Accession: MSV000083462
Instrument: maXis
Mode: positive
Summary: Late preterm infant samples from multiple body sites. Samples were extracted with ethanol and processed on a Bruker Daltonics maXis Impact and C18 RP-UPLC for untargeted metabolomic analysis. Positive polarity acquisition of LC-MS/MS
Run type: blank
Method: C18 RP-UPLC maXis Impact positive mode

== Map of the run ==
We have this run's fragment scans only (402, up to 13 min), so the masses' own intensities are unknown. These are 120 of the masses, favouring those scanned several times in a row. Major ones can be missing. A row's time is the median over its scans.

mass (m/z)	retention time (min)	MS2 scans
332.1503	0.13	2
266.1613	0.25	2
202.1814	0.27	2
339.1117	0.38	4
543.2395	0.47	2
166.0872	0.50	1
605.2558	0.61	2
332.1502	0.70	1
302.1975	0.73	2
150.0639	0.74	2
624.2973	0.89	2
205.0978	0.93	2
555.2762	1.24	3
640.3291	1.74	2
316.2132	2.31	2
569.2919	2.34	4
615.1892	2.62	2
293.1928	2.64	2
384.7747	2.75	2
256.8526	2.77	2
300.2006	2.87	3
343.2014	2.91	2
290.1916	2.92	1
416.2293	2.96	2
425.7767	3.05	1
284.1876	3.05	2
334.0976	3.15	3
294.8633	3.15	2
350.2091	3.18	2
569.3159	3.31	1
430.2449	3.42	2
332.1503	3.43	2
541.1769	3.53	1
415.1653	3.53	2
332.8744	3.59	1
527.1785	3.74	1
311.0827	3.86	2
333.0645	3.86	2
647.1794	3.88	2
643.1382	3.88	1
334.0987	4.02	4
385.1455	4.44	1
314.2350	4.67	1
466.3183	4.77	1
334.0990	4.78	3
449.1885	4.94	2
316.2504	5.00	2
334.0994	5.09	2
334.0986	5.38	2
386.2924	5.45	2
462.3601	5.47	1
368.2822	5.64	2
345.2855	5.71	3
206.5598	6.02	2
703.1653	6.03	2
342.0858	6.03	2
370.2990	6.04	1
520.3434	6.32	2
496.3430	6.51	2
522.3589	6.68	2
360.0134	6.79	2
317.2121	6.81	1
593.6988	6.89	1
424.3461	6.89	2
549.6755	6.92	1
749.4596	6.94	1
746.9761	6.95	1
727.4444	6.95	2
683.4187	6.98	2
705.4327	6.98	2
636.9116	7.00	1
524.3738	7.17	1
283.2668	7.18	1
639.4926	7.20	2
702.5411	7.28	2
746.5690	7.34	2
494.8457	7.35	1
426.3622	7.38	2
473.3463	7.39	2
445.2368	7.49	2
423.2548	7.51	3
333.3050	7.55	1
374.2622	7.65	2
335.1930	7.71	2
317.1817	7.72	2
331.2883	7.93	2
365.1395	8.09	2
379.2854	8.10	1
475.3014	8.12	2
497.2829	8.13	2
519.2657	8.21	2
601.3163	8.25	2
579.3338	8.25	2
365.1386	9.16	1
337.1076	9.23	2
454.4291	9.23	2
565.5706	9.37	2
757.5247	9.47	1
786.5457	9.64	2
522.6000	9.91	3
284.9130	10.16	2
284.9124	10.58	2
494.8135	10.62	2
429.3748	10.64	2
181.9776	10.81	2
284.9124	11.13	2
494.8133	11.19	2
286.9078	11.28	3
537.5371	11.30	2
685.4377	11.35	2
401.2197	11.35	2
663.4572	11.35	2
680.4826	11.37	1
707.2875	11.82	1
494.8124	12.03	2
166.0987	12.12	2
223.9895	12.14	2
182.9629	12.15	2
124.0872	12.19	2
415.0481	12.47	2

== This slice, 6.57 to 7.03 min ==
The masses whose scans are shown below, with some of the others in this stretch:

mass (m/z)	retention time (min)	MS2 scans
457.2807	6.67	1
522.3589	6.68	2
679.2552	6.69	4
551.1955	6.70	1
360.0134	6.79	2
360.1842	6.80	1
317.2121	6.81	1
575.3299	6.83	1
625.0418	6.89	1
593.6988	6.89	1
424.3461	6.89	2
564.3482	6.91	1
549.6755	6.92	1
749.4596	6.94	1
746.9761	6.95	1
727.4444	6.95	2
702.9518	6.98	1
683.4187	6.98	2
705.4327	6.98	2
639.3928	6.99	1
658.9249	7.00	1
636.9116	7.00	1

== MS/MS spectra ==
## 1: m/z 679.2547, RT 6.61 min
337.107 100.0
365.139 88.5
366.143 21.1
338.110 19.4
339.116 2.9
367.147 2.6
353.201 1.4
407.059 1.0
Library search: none. Ranked ion formulas (unconfirmed): C40H39O10+, score 0.19.

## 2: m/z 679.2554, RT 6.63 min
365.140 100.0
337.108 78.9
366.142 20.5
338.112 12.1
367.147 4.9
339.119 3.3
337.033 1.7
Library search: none. Ranked ion formulas (unconfirmed): C33H43O15+, score 0.17; C40H39O10+, score 0.11.

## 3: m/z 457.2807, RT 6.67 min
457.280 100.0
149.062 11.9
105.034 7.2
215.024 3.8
Tentative composition C24H41O8+.
Peak assignments: 105.034: C7H5O+ | 149.062: C9H9O2+ | 457.280: precursor
Possible structures for C24H40O8 [M+H]+ (probability): CCC(C)COCCOCCOCCOCCOCCOCCOC(=O)c1ccccc1, p=0.20 | CCCCCOCCOCCOCCOCCOCCOCCOC(=O)c1ccccc1, p=0.05 | other, p=0.75

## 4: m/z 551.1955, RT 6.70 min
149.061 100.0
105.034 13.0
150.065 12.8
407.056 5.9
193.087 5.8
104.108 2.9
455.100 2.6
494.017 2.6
C30H31O10+; most likely C30H30O10 as [M+H]+. No structure assigned. Likely class: Benzene and substituted derivatives. A better scan would help confirm this.
Peak assignments: 105.034: C7H5O+ | 149.061: C9H9O2+ | 193.087: C11H13O3+
Possible structures for C30H30O10 [M+H]+ (probability): O=C(OCCOCCOC(=O)c1ccccc1C(=O)OCCOCCOC(=O)c1ccccc1)c1ccccc1 (in silico), p=0.19 | other, p=0.81

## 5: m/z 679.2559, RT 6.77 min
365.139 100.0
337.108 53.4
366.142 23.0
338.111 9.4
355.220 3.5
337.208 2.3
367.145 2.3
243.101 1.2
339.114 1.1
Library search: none. Ranked ion formulas (unconfirmed): C28H43N2O17+, score 0.09.

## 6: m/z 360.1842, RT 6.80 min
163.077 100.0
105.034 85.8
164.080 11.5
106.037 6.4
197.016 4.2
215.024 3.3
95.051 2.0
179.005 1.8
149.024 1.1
[M+NH4]+ of C20H22O5; best candidate, uncertain: Di(propylene glycol) dibenzoate, CC(COCC(C)OC(=O)c1ccccc1)OC(=O)c1ccccc1. Likely class: Benzene and substituted derivatives.
Peak assignments: 105.034: C7H5O+ | 163.077: C10H11O2+
Possible structures for C20H22O5 [M+NH4]+ (probability): Di(propylene glycol) dibenzoate, CC(COCC(C)OC(=O)c1ccccc1)OC(=O)c1ccccc1, p=0.63 | 2-(2-benzoyloxypropoxy)propyl benzoate, CC(COC(=O)c1ccccc1)OCC(C)OC(=O)c1ccccc1, p=0.14 | 2-(1-benzoyloxypropan-2-yloxy)propyl benzoate, CC(COC(=O)c1ccccc1)OC(C)COC(=O)c1ccccc1, p=0.06 | 3-(3-benzoyloxypropoxy)propyl benzoate, O=C(OCCCOCCCOC(=O)c1ccccc1)c1ccccc1, p=0.04 | other, p=0.13

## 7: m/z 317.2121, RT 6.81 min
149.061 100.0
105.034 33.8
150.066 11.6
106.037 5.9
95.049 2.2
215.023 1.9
Tentatively the lipid FA 18:3;O (C18H30O3, [M+Na]+). This ion alone may not settle the call.
Peak assignments: 105.034: C7H5O+ | 149.061: C9H9O2+

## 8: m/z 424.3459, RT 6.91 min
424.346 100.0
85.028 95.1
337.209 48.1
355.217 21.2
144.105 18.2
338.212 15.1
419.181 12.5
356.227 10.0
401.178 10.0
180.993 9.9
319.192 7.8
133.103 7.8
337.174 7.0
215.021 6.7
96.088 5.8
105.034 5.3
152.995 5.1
Tentative composition C25H46NO4+. A better scan would help confirm this.

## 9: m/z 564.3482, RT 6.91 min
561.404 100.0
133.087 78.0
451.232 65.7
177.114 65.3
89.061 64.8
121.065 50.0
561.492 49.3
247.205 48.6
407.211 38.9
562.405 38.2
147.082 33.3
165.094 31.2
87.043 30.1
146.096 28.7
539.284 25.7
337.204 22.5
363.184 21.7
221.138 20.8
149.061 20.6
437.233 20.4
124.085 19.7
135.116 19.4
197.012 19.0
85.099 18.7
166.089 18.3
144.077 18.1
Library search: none. No confident formula. Fragments with one fitting formula: 89.061 C4H9O2+, 87.043 C4H7O2+. Often a marker: 89.061 (polyethylene glycol unit); isomers are possible.

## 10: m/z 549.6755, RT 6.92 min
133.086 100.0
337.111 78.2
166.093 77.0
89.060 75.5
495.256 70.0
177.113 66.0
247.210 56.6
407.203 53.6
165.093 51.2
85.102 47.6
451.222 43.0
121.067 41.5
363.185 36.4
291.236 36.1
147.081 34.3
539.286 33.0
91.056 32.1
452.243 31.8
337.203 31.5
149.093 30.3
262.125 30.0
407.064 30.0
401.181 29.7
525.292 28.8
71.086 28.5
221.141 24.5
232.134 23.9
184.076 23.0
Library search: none. No confident formula. Fragments with one fitting formula: 89.060 C4H9O2+, 85.102 C6H13+, 71.086 C5H11+. Often a marker: 89.060 (polyethylene glycol unit); isomers are possible.

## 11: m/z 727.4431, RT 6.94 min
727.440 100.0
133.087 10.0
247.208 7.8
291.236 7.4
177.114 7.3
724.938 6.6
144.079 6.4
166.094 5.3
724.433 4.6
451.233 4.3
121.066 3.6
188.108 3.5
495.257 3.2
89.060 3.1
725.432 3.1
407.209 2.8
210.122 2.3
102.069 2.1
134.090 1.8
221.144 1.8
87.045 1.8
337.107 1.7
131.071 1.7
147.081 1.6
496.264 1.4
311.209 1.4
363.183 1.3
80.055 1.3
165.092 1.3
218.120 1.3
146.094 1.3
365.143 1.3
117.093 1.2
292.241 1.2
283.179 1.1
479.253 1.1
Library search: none. No confident formula. Fragments with one fitting formula: 89.060 C4H9O2+, 87.045 C4H7O2+. Often a marker: 89.060 (polyethylene glycol unit); isomers are possible.

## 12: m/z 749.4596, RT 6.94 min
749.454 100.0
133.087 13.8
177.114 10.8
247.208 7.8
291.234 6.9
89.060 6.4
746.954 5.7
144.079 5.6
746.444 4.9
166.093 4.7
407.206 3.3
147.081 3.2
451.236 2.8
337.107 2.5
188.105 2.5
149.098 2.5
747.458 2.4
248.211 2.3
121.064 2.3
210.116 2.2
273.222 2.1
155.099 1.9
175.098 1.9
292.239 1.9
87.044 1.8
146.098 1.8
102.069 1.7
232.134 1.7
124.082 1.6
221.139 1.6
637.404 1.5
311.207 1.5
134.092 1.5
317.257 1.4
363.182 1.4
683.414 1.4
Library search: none. No confident formula. Fragments with one fitting formula: 89.060 C4H9O2+, 87.044 C4H7O2+. Often a marker: 89.060 (polyethylene glycol unit); isomers are possible.

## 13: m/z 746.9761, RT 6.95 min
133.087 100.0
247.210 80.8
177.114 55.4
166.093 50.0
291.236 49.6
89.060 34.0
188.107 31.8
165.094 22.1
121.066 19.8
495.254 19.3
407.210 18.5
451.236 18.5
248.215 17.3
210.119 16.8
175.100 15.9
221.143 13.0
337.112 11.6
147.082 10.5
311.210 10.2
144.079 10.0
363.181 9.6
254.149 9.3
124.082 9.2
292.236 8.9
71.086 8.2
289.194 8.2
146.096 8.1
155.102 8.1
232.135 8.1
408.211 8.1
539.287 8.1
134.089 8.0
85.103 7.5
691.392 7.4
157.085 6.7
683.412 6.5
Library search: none. No confident formula. Fragments with one fitting formula: 89.060 C4H9O2+, 85.103 C6H13+, 71.086 C5H11+. Often a marker: 89.060 (polyethylene glycol unit); isomers are possible.

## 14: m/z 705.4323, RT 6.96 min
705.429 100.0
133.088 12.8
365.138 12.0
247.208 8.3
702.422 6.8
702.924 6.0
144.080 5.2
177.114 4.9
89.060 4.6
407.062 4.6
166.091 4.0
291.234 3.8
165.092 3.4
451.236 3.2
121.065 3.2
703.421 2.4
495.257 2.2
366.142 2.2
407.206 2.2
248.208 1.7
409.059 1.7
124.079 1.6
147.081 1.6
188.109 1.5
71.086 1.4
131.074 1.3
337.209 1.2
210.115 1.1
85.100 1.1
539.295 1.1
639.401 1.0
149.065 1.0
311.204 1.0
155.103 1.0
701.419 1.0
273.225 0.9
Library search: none. No confident formula. Fragments with one fitting formula: 89.060 C4H9O2+, 85.100 C6H13+, 71.086 C5H11+. Often a marker: 89.060 (polyethylene glycol unit); isomers are possible.

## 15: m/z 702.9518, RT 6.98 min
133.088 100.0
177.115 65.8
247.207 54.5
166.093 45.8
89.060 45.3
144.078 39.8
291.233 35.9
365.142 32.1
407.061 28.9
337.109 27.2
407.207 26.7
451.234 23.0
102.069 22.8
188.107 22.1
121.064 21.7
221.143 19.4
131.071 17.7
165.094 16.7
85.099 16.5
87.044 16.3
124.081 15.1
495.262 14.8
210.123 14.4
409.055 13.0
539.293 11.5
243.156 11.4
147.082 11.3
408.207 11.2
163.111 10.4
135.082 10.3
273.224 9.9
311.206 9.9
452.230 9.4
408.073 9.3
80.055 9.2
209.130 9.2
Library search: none. No confident formula. Fragments with one fitting formula: 89.060 C4H9O2+, 87.044 C4H7O2+. Often a marker: 89.060 (polyethylene glycol unit); isomers are possible.

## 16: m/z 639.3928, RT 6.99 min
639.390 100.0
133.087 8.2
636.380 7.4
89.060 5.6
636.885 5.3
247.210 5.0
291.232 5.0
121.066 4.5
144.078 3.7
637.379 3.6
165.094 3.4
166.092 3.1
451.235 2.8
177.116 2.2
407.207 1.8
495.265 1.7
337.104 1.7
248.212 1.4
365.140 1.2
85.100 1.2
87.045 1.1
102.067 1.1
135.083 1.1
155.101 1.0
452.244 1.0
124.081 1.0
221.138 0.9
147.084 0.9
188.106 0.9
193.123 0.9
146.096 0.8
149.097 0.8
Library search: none. No confident formula. Fragments with one fitting formula: 89.060 C4H9O2+, 87.045 C4H7O2+, 85.100 C6H13+. Often a marker: 89.060 (polyethylene glycol unit); isomers are possible.

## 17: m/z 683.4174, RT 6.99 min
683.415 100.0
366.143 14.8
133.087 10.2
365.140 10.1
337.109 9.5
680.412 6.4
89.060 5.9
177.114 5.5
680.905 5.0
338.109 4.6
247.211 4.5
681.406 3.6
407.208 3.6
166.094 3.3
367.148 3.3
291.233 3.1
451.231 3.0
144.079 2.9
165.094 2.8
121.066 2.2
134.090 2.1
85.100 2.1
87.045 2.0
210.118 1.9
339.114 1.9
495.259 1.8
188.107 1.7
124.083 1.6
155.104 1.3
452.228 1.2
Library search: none. No confident formula. Fragments with one fitting formula: 89.060 C4H9O2+, 87.045 C4H7O2+, 85.100 C6H13+. Often a marker: 89.060 (polyethylene glycol unit); isomers are possible.

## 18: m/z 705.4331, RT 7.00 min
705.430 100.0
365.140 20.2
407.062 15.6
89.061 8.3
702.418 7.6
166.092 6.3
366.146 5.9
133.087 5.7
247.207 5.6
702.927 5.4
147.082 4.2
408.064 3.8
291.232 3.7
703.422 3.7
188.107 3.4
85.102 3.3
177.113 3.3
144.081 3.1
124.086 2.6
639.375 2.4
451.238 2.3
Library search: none. No confident formula. Fragments with one fitting formula: 89.061 C4H9O2+, 85.102 C6H13+. Often a marker: 89.061 (polyethylene glycol unit); isomers are possible.

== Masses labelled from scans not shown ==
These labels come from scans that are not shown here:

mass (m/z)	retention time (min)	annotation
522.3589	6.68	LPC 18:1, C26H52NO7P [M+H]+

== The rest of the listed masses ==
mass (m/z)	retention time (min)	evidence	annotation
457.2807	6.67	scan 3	tentatively C24H41O8+
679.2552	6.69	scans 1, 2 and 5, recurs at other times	not assigned (perhaps background, or a peak's tail)
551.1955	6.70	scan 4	probably C30H30O10 [M+H]+
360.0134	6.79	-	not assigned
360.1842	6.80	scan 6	tentatively Di(propylene glycol) dibenzoate, C20H22O5 [M+NH4]+, usually a lab contaminant
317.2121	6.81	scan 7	tentatively FA 18:3;O, C18H30O3 [M+Na]+
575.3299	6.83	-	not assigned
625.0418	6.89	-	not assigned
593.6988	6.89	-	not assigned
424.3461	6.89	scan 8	tentatively C25H46NO4+
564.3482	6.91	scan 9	not assigned
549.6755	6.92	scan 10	not assigned
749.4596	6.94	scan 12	not assigned
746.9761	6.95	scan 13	not assigned
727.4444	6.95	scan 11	not assigned
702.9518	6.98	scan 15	not assigned
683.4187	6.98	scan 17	not assigned
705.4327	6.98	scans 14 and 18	not assigned
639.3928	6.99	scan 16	not assigned
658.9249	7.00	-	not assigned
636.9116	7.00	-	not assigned